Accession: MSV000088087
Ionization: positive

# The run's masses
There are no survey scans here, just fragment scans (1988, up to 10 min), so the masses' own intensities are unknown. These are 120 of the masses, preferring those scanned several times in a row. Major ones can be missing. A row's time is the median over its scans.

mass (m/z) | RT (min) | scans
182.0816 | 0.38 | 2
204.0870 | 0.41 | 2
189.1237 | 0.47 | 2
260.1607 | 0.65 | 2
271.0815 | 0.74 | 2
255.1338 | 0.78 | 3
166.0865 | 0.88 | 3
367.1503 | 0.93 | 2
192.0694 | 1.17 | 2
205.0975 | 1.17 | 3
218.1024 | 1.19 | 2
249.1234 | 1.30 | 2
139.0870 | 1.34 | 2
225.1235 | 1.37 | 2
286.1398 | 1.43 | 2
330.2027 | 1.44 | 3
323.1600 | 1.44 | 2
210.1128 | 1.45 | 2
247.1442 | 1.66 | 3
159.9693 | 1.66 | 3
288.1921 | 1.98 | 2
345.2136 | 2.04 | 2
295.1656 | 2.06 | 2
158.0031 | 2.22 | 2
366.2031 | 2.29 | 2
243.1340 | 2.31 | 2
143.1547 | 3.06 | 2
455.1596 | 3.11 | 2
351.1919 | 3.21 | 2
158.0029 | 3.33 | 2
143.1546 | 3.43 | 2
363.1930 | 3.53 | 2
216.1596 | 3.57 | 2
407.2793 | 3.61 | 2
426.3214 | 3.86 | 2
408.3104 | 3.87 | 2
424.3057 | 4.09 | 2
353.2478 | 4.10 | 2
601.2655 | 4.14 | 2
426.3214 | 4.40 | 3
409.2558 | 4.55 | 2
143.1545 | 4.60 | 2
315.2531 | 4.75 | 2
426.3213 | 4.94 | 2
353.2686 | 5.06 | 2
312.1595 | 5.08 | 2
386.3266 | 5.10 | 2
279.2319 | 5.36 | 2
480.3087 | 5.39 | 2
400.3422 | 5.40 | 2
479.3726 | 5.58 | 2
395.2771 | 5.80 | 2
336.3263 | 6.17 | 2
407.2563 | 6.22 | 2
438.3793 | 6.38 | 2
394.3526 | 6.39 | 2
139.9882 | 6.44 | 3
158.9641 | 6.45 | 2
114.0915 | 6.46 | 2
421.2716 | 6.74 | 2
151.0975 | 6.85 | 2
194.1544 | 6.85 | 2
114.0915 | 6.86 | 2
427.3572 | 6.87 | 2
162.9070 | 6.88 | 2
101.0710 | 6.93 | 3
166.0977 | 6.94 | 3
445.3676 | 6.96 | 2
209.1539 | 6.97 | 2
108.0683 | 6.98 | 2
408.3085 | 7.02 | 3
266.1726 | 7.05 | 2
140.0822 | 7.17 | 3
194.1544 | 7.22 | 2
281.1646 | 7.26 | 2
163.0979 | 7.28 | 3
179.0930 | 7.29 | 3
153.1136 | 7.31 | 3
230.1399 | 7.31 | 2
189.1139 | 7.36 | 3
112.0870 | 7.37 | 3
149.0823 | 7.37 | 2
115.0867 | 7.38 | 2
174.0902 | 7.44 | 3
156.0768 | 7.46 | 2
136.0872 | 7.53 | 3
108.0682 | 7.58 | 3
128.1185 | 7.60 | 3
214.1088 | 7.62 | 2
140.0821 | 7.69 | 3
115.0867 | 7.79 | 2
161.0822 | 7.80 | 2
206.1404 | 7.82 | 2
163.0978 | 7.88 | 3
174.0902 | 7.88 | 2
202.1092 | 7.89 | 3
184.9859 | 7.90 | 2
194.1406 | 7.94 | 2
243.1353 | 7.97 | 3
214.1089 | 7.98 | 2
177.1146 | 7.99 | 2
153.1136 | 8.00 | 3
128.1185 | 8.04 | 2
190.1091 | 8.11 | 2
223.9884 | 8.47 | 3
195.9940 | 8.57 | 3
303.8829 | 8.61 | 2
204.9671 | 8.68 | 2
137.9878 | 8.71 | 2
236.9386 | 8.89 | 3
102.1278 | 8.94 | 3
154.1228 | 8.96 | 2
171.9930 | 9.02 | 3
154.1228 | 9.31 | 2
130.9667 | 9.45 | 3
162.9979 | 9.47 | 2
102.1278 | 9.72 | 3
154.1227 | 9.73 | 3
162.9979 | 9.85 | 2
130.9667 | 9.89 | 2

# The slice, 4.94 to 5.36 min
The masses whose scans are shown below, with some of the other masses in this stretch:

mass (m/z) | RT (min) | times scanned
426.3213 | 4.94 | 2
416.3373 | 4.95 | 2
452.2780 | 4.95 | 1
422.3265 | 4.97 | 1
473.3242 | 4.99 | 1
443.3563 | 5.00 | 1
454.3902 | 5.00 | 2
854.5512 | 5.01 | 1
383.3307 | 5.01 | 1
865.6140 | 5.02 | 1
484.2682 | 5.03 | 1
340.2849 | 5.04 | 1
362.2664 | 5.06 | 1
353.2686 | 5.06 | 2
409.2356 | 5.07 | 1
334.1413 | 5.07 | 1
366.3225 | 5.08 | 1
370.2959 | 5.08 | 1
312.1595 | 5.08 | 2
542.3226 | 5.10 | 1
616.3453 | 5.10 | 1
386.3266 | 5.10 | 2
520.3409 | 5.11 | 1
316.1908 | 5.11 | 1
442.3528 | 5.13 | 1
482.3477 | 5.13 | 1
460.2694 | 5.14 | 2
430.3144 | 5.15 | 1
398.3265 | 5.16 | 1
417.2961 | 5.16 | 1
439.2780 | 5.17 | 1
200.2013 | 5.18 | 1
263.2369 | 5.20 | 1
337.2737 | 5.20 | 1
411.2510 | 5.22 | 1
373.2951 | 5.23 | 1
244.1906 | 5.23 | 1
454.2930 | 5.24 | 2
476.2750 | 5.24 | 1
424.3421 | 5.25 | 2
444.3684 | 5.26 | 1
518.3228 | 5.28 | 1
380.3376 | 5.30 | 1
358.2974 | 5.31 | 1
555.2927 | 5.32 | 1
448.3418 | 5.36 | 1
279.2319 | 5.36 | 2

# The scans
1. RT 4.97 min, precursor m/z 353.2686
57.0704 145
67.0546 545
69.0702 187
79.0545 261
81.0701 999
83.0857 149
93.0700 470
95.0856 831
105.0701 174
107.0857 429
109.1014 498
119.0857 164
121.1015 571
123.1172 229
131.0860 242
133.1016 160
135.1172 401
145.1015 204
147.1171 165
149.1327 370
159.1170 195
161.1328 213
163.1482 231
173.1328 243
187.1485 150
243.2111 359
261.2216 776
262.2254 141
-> [M+H]+ of MG 18:3, C21H36O4. Confidence 0.93.
Peak formulas, by exact mass: 261.2216: C18H29O+ loss of C3H8O3; 243.2111: C18H27+; 187.1485: C14H19+; 173.1328: C13H17+; 163.1482: C12H19+; 161.1328: C12H17+; 159.1170: C12H15+; 149.1327: C11H17+; 147.1171: C11H15+; 145.1015: C11H13+; 135.1172: C10H15+; 133.1016: C10H13+; 131.0860: C10H11+; 123.1172: C9H15+; 121.1015: C9H13+; 119.0857: C9H11+; 109.1014: C8H13+; 107.0857: C8H11+; 105.0701: C8H9+; 95.0856: C7H11+; 93.0700: C7H9+; 83.0857: C6H11+; 81.0701: C6H9+; 79.0545: C6H7+; 69.0702: C5H9+; 67.0546: C5H7+; 57.0704: C4H9+

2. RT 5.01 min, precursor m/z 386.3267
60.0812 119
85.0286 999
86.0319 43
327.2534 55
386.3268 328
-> [M+H]+ of CAR 15:0, C22H43NO4 (rule-based lipid annotation).
Peak formulas, by exact mass: 386.3268: precursor; 327.2534: C19H35O4+ loss of C3H9N; 85.0286: C4H5O2+; 60.0812: C3H10N+

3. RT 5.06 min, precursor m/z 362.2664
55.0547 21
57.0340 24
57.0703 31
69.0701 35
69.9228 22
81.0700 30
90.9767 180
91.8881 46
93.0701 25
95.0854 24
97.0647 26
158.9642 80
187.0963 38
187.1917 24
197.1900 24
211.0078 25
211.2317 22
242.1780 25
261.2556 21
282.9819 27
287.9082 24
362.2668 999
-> Ion formula C20H37NNaO3+; adduct and structure open. Another ion of the same compound would help confirm this.

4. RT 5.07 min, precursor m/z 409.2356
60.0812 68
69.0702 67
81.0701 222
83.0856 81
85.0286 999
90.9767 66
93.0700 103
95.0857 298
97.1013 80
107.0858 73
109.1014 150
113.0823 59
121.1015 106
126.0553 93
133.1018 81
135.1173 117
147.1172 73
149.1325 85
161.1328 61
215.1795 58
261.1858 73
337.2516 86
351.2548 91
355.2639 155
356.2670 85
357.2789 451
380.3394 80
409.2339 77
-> Ion C21H38KO5+, likely [M+K]+ of C21H38O5; structure open. Another ion of the same compound would help confirm this. Confidence 0.72.
Peak formulas, by exact mass: 409.2339: precursor; 337.2516: C19H38KO2+ loss of C2O3; 215.1795: C16H23+; 161.1328: C12H17+; 149.1325: C11H17+; 147.1172: C11H15+; 135.1173: C10H15+; 133.1018: C10H13+; 121.1015: C9H13+; 109.1014: C8H13+; 107.0858: C8H11+; 97.1013: C7H13+; 95.0857: C7H11+; 93.0700: C7H9+; 85.0286: C4H5O2+; 83.0856: C6H11+; 81.0701: C6H9+; 69.0702: C5H9+

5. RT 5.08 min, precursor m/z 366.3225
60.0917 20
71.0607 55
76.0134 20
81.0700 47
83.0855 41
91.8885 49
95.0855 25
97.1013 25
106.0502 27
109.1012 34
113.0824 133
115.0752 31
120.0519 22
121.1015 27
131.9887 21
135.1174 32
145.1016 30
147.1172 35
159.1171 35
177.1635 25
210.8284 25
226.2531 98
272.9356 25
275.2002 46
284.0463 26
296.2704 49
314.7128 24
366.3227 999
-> Low-mass fragments fit 159.1171 C12H15+, 147.1172 C11H15+, 145.1016 C11H13+, 135.1174 C10H15+, 121.1015 C9H13+, 115.0752 C6H11O2+, 113.0824 C4H9N4+, 109.1012 C8H13+, 106.0502 C3H8NO3+, 97.1013 C7H13+, 95.0855 C7H11+, 83.0855 C6H11+, 81.0700 C6H9+, 71.0607 C3H7N2+.

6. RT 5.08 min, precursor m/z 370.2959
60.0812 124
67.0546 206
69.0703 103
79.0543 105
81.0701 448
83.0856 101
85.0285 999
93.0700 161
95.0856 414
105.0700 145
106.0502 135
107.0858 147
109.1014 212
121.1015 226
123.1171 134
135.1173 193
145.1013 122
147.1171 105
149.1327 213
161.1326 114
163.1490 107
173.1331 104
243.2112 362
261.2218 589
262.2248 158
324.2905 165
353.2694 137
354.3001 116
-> Appears at about the same time as scan 1, and the two masses fit one molecule, C21H36O4, as [M+H]+ there and [M+NH4]+ here. The ion is then C21H40NO4+.
Peak formulas, by exact mass: 353.2694: C21H37O4+ loss of NH3; 324.2905: C20H38NO2+ loss of CH2O2; 261.2218: C18H29O+; 243.2112: C18H27+; 173.1331: C13H17+; 163.1490: C12H19+; 161.1326: C12H17+; 149.1327: C11H17+; 147.1171: C11H15+; 145.1013: C11H13+; 135.1173: C10H15+; 123.1171: C9H15+; 121.1015: C9H13+; 109.1014: C8H13+; 107.0858: C8H11+; 106.0502: C3H8NO3+; 105.0700: C8H9+; 95.0856: C7H11+; 93.0700: C7H9+; 85.0285: C4H5O2+; 83.0856: C6H11+; 81.0701: C6H9+; 79.0543: C6H7+; 69.0703: C5H9+; 67.0546: C5H7+; 60.0812: C3H10N+

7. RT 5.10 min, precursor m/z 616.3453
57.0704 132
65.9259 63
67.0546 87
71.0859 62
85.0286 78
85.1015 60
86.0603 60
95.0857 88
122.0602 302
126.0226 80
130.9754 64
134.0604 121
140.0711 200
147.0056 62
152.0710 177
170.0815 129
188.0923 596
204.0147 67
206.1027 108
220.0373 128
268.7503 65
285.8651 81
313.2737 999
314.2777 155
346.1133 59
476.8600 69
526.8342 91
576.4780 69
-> Ion C27H55NO12P+, likely [M+H]+ of C27H54NO12P; structure open. Confidence 0.90.
Ranked candidates for C27H54NO12P [M+H]+: CCCCCCCCCCCCCCCC(=O)OCC(O)COP(=O)(O)OCCNCC1(O)OCC(O)C(O)C1O (23%); CCCCCCCCCCCCCCCC(=O)OC(CO)COP(=O)(O)OCCNCC1(O)OCC(O)C(O)C1O (9%); not listed (68%)
Peak formulas, by exact mass: 313.2737: C19H37O3+; 220.0373: C7H11NO5P+; 206.1027: C8H16NO5+; 204.0147: C6H6NO7+; 188.0923: C8H14NO4+; 170.0815: C8H12NO3+; 152.0710: C8H10NO2+; 147.0056: CH8O6P+; 140.0711: C7H10NO2+; 134.0604: C8H8NO+; 122.0602: C7H8NO+; 95.0857: C7H11+; 86.0603: C4H8NO+; 85.1015: C6H13+; 85.0286: C4H5O2+; 71.0859: C5H11+; 67.0546: C5H7+; 57.0704: C4H9+

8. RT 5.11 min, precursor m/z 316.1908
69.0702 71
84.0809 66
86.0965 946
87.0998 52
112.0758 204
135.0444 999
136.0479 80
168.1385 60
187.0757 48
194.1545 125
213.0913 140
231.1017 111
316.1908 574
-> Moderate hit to piperettine, O=C(CCCCC=Cc1ccc2c(c1)OCO2)N1CCCCC1; C19H25NO3 as [M+H]+. The formula is firmer than the structure. Class: Organoheterocyclic compounds > Benzodioxoles.
Peak formulas, by exact mass: 316.1908: precursor; 231.1017: C14H15O3+ loss of C5H11N; 213.0913: C14H13O2+; 194.1545: C12H20NO+; 187.0757: C12H11O2+; 135.0444: C8H7O2+; 112.0758: C6H10NO+; 86.0965: C5H12N+; 84.0809: C5H10N+

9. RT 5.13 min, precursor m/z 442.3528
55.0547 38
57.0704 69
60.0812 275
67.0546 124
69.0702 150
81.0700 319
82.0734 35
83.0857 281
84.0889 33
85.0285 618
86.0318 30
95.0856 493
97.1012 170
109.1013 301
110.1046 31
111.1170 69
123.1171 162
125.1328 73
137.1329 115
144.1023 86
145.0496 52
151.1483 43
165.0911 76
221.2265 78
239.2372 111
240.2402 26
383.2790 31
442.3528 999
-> acylcarnitine; CAR 18:1;O; C25H47NO5; [M+H]+. Only the carbons, unsaturation and extra oxygens of the chain are known.
Peak formulas, by exact mass: 442.3528: precursor; 383.2790: C22H39O5+ loss of C3H9N; 239.2372: C16H31O+; 221.2265: C16H29+; 165.0911: C10H13O2+; 151.1483: C11H19+; 145.0496: C6H9O4+; 144.1023: C7H14NO2+; 137.1329: C10H17+; 125.1328: C9H17+; 123.1171: C9H15+; 111.1170: C8H15+; 109.1013: C8H13+; 97.1012: C7H13+; 95.0856: C7H11+; 85.0285: C4H5O2+; 83.0857: C6H11+; 81.0700: C6H9+; 69.0702: C5H9+; 67.0546: C5H7+; 60.0812: C3H10N+; 57.0704: C4H9+; 55.0547: C4H7+

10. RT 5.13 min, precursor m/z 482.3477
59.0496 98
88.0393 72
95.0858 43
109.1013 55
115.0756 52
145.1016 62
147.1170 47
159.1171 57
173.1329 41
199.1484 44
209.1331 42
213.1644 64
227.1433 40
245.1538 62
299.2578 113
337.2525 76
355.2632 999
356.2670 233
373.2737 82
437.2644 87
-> Ion C27H48NO6+, likely [M+NH4]+ of C27H44O6; structure open. Confidence 0.93. Class: Steroids and steroid derivatives.
Ranked candidates for C27H44O6 [M+NH4]+: CCC(=O)OC1CCC2(C)C(C1)CC(O)C1C2CC(O)C2(C)C(C(C)CCC(=O)O)CCC12 (in silico) (15%); CC(CCC(=O)O)C1CCC2C3C(O)CC4CC(OCC5CO5)CCC4(C)C3CC(O)C12C (4%); not listed (81%)
Peak formulas, by exact mass: 373.2737: C24H37O3+; 355.2632: C24H35O2+; 337.2525: C24H33O+; 299.2578: C18H35O3+; 245.1538: C16H21O2+; 227.1433: C16H19O+; 213.1644: C16H21+; 209.1331: C16H17+; 199.1484: C15H19+; 173.1329: C13H17+; 159.1171: C12H15+; 147.1170: C11H15+; 145.1016: C11H13+; 115.0756: C6H11O2+; 109.1013: C8H13+; 95.0858: C7H11+; 59.0496: C3H7O+

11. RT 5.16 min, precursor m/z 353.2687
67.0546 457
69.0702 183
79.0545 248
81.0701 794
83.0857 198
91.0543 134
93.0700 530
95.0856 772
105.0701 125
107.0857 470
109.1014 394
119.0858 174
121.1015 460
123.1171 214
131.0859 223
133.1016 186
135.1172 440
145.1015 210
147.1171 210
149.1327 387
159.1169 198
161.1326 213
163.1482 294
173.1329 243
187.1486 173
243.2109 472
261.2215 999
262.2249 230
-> [M+H]+ of MG 18:3, C21H36O4. Confidence 0.93.
Peak formulas, by exact mass: 261.2215: C18H29O+ loss of C3H8O3; 243.2109: C18H27+; 187.1486: C14H19+; 173.1329: C13H17+; 163.1482: C12H19+; 161.1326: C12H17+; 159.1169: C12H15+; 149.1327: C11H17+; 147.1171: C11H15+; 145.1015: C11H13+; 135.1172: C10H15+; 133.1016: C10H13+; 131.0859: C10H11+; 123.1171: C9H15+; 121.1015: C9H13+; 119.0858: C9H11+; 109.1014: C8H13+; 107.0857: C8H11+; 105.0701: C8H9+; 95.0856: C7H11+; 93.0700: C7H9+; 91.0543: C7H7+; 83.0857: C6H11+; 81.0701: C6H9+; 79.0545: C6H7+; 69.0702: C5H9+; 67.0546: C5H7+

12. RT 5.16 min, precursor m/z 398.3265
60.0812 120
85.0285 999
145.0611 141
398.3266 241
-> Lipid: CAR 16:1 (C23H43NO4, [M+H]+).
Peak formulas, by exact mass: 398.3266: precursor; 85.0285: C4H5O2+; 60.0812: C3H10N+

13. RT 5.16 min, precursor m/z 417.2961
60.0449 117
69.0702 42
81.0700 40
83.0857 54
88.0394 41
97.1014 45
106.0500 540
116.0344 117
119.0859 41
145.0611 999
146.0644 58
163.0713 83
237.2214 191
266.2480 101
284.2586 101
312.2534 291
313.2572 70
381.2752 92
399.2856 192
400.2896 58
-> Ion C21H41N2O6+, likely [M+H]+ of C21H40N2O6; structure open. Confidence 1.00.
Ranked candidates for C21H40N2O6 [M+H]+: CCCCCCCCCCCCCC(O)CC(=O)NCC(=O)NC(CO)C(=O)O (in silico) (15%); CC(C)CCCCCCCCCCC(O)CC(=O)NCC(=O)NC(CO)C(=O)O (in silico) (6%); not listed (79%)
Peak formulas, by exact mass: 399.2856: C21H39N2O5+ loss of H2O; 381.2752: C21H37N2O4+ loss of 2 H2O; 312.2534: C18H34NO3+; 284.2586: C17H34NO2+; 266.2480: C17H32NO+; 237.2214: C16H29O+; 163.0713: C5H11N2O4+; 145.0611: C5H9N2O3+; 119.0859: C9H11+; 116.0344: C4H6NO3+; 106.0500: C3H8NO3+; 97.1014: C7H13+; 88.0394: C3H6NO2+; 83.0857: C6H11+; 81.0700: C6H9+; 69.0702: C5H9+; 60.0449: C2H6NO+

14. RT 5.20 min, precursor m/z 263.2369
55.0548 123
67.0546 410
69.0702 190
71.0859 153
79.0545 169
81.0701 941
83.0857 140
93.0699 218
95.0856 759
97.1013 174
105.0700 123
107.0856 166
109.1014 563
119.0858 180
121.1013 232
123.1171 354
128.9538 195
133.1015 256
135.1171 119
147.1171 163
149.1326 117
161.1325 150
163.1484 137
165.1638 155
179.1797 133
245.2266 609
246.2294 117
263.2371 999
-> Ion formula C18H31O+; adduct and structure open. Confidence 1.00. Class: Fatty Acyls.
Peak formulas, by exact mass: 263.2371: precursor; 245.2266: C18H29+ loss of H2O; 179.1797: C13H23+ loss of C5H8O; 165.1638: C12H21+ loss of C6H10O; 163.1484: C12H19+; 161.1325: C12H17+; 149.1326: C11H17+; 147.1171: C11H15+; 135.1171: C10H15+; 133.1015: C10H13+; 123.1171: C9H15+; 121.1013: C9H13+; 119.0858: C9H11+; 109.1014: C8H13+; 107.0856: C8H11+; 105.0700: C8H9+; 97.1013: C7H13+; 95.0856: C7H11+; 93.0699: C7H9+; 83.0857: C6H11+; 81.0701: C6H9+; 79.0545: C6H7+; 71.0859: C5H11+; 69.0702: C5H9+; 67.0546: C5H7+; 55.0548: C4H7+

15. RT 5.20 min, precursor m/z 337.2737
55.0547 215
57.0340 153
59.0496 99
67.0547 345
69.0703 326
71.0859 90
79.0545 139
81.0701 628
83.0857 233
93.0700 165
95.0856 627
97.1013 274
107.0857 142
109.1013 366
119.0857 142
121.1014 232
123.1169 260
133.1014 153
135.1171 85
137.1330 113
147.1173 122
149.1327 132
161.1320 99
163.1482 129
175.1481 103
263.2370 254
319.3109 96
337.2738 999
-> Ion formula C21H37O3+; adduct and structure open. Confidence 1.00.
Peak formulas, by exact mass: 337.2738: precursor; 263.2370: C18H31O+ loss of C3H6O2; 175.1481: C13H19+; 163.1482: C12H19+; 161.1320: C12H17+; 149.1327: C11H17+; 147.1173: C11H15+; 137.1330: C10H17+; 135.1171: C10H15+; 133.1014: C10H13+; 123.1169: C9H15+; 121.1014: C9H13+; 119.0857: C9H11+; 109.1013: C8H13+; 107.0857: C8H11+; 97.1013: C7H13+; 95.0856: C7H11+; 93.0700: C7H9+; 83.0857: C6H11+; 81.0701: C6H9+; 79.0545: C6H7+; 71.0859: C5H11+; 69.0703: C5H9+; 67.0547: C5H7+; 59.0496: C3H7O+; 57.0340: C3H5O+; 55.0547: C4H7+

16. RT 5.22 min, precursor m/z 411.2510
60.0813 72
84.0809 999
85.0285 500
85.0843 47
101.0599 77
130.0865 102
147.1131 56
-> Low-mass fragments fit 147.1131 C6H15N2O2+, 130.0865 C6H12NO2+, 101.0599 C5H9O2+, 85.0285 C4H5O2+, 84.0809 C5H10N+, 60.0813 C3H10N+. Commonly read as 85.0285 (the acylcarnitine marker), 84.0809 (lysine or pipecolate immonium), though other structures fit.

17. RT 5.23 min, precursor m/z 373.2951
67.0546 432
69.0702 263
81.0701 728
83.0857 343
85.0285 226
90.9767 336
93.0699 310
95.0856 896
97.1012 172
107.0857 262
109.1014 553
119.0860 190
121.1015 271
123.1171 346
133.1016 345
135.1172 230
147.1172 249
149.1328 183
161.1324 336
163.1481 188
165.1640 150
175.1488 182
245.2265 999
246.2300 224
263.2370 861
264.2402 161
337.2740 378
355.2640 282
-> A weak lead: MG 18:1;O, C21H40O5, [M+H]+. Confidence 0.65.
Peak formulas, by exact mass: 337.2740: C21H37O3+ loss of 2 H2O; 263.2370: C18H31O+; 245.2265: C18H29+; 175.1488: C13H19+; 165.1640: C12H21+; 163.1481: C12H19+; 161.1324: C12H17+; 149.1328: C11H17+; 147.1172: C11H15+; 135.1172: C10H15+; 133.1016: C10H13+; 123.1171: C9H15+; 121.1015: C9H13+; 119.0860: C9H11+; 109.1014: C8H13+; 107.0857: C8H11+; 97.1012: C7H13+; 95.0856: C7H11+; 93.0699: C7H9+; 85.0285: C4H5O2+; 83.0857: C6H11+; 81.0701: C6H9+; 69.0702: C5H9+; 67.0546: C5H7+

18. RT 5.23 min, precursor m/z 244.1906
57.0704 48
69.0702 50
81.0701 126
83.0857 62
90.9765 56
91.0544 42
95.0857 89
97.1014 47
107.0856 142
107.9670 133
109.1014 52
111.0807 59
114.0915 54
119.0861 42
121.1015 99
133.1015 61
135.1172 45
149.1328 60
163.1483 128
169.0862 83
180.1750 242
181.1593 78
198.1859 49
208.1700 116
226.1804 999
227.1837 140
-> Ion C13H26NO3+, likely [M+H]+ of C13H25NO3; structure open. Confidence 0.82.
Ranked candidates for C13H25NO3 [M+H]+: N-Undecanoylglycine, CCCCCCCCCCC(=O)NCC(=O)O (21%); 13-amino-13-oxotridecanoic acid, NC(=O)CCCCCCCCCCCC(=O)O (in silico) (10%); not listed (69%)
Peak formulas, by exact mass: 226.1804: C13H24NO2+ loss of H2O; 208.1700: C13H22NO+ loss of 2 H2O; 198.1859: C12H24NO+ loss of CH2O2; 181.1593: C12H21O+ loss of CH5NO2; 180.1750: C12H22N+ loss of CH2O2 + H2O; 163.1483: C12H19+; 149.1328: C11H17+; 135.1172: C10H15+; 133.1015: C10H13+; 121.1015: C9H13+; 119.0861: C9H11+; 114.0915: C6H12NO+; 111.0807: C7H11O+; 109.1014: C8H13+; 107.0856: C8H11+; 97.1014: C7H13+; 95.0857: C7H11+; 91.0544: C7H7+; 83.0857: C6H11+; 81.0701: C6H9+; 69.0702: C5H9+; 57.0704: C4H9+

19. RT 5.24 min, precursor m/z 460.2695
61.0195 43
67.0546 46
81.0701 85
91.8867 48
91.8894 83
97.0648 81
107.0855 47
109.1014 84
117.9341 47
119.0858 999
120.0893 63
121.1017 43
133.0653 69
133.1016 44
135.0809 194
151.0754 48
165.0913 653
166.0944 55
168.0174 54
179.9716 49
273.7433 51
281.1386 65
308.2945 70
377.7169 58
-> Ion formula C26H38NO6+; adduct and structure open. Confidence 0.94.
Peak formulas, by exact mass: 281.1386: C15H21O5+; 165.0913: C10H13O2+; 151.0754: C9H11O2+; 135.0809: C9H11O+; 133.1016: C10H13+; 133.0653: C9H9O+; 121.1017: C9H13+; 119.0858: C9H11+; 109.1014: C8H13+; 107.0855: C8H11+; 97.0648: C6H9O+; 81.0701: C6H9+; 67.0546: C5H7+

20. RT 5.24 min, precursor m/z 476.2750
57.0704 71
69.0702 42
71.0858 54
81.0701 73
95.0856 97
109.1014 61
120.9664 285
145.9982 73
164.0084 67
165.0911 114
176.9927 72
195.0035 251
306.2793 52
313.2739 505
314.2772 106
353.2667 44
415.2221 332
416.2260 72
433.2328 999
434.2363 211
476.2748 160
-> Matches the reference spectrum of LPE 16:0: C21H44NO7P, ion [M+Na]+. Compound class: lysophosphatidylethanolamine.
Peak formulas, by exact mass: 476.2748: precursor; 433.2328: C19H39NaO7P+ loss of C2H5N; 415.2221: C19H37NaO6P+ loss of C2H7NO; 353.2667: C19H38NaO4+; 313.2739: C19H37O3+; 195.0035: C3H9NaO6P+; 176.9927: C3H7NaO5P+; 164.0084: C2H8NNaO4P+; 145.9982: C2H6NNaO3P+; 109.1014: C8H13+; 95.0856: C7H11+; 81.0701: C6H9+; 71.0858: C5H11+; 69.0702: C5H9+; 57.0704: C4H9+

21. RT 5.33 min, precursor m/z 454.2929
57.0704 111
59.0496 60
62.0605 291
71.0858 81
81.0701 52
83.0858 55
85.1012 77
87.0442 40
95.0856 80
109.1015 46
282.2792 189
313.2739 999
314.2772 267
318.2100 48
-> Elutes with scan 20, and the two masses fit one molecule, C21H44NO7P, as [M+Na]+ there and [M+H]+ here. [M+H]+ of LPE 16:0, C21H44NO7P (rule-based lipid annotation). The spectrum gives chain length, not branching or attachment site.
Peak formulas, by exact mass: 313.2739: C19H37O3+; 282.2792: C18H36NO+; 109.1015: C8H13+; 95.0856: C7H11+; 87.0442: C4H7O2+; 85.1012: C6H13+; 83.0858: C6H11+; 81.0701: C6H9+; 71.0858: C5H11+; 62.0605: C2H8NO+; 59.0496: C3H7O+; 57.0704: C4H9+

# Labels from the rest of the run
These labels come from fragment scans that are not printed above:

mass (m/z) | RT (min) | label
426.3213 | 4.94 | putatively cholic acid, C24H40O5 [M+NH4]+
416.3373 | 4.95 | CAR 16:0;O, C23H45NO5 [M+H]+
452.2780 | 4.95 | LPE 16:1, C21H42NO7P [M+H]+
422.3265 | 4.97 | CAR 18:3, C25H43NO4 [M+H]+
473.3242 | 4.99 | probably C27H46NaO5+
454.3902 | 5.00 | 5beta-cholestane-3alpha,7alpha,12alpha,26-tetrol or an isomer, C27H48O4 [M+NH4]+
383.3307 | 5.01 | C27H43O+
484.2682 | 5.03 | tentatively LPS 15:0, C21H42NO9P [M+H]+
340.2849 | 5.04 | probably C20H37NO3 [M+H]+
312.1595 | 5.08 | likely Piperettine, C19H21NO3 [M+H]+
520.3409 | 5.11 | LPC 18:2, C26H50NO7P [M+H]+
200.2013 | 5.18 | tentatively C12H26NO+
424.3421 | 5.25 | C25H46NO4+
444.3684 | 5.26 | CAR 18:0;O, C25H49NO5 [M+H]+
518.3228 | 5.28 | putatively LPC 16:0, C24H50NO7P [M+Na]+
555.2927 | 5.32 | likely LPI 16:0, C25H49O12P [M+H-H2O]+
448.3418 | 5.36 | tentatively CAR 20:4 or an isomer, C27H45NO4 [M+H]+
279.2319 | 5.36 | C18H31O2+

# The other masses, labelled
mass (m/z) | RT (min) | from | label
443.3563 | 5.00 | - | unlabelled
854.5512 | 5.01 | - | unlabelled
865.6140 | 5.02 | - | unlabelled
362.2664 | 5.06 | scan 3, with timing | probably [M+Na]+ of the molecule that gives 340.2849 (C20H37NO3)
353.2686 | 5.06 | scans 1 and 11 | MG 18:3, C21H36O4 [M+H]+
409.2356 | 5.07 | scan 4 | probably C21H38O5 [M+K]+
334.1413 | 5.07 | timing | probably [M+Na]+ of the molecule that gives 312.1595 (likely Piperettine)
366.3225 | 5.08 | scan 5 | unlabelled
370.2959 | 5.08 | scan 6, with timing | probably [M+NH4]+ of the molecule that gives 353.2686 (MG 18:3)
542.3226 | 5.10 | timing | probably [M+Na]+ of the molecule that gives 520.3409 (LPC 18:2)
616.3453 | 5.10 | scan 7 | probably C27H54NO12P [M+H]+
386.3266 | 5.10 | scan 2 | CAR 15:0, C22H43NO4 [M+H]+
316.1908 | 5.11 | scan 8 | tentatively piperettine or an isomer, C19H25NO3 [M+H]+
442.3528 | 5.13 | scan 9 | CAR 18:1;O, C25H47NO5 [M+H]+
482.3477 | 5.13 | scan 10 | probably C27H44O6 [M+NH4]+
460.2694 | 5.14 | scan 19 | C26H38NO6+
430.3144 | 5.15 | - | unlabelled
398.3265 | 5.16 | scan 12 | CAR 16:1, C23H43NO4 [M+H]+
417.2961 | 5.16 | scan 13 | probably C21H40N2O6 [M+H]+
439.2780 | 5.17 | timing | probably [M+Na]+ of the molecule that gives 417.2961 (C21H40N2O6)
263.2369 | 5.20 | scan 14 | C18H31O+
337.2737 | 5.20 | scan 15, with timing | probably [M+H-2H2O]+ of the molecule that gives 373.2951 (tentatively MG 18:1;O)
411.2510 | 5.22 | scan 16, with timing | probably [M+K]+ of the molecule that gives 373.2951 (tentatively MG 18:1;O)
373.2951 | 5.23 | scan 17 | tentatively MG 18:1;O, C21H40O5 [M+H]+
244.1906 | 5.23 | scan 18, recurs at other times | probably C13H25NO3 [M+H]+ (perhaps background, or a peak's tail)
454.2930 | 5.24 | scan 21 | LPE 16:0, C21H44NO7P [M+H]+
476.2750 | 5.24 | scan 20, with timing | probably [M+Na]+ of the molecule that gives 454.2930 (LPE 16:0)
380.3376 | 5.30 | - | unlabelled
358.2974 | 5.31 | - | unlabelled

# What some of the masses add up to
- At 5.04 min, 2 masses probably come from one molecule, C20H37NO3: 340.2849 [M+H]+ and 362.2664 [M+Na]+.
- At 5.06 min, 2 masses probably come from one molecule, MG 18:3 (C21H36O4): 353.2686 [M+H]+ and 370.2959 [M+NH4]+.
- At 5.08 min, 2 masses probably come from one molecule, likely Piperettine (C19H21NO3): 312.1595 [M+H]+ and 334.1413 [M+Na]+.
- At 5.11 min, 2 masses probably come from one molecule, LPC 18:2 (C26H50NO7P): 520.3409 [M+H]+ and 542.3226 [M+Na]+.
- At 5.16 min, 2 masses probably come from one molecule, C21H40N2O6: 417.2961 [M+H]+ and 439.2780 [M+Na]+.
- At 5.23 min, 3 masses probably come from one molecule, tentatively MG 18:1;O (C21H40O5): 373.2951 [M+H]+, 411.2510 [M+K]+ and 337.2737 [M+H-2H2O]+.
- At 5.24 min, 2 masses probably come from one molecule, LPE 16:0 (C21H44NO7P): 454.2930 [M+H]+ and 476.2750 [M+Na]+.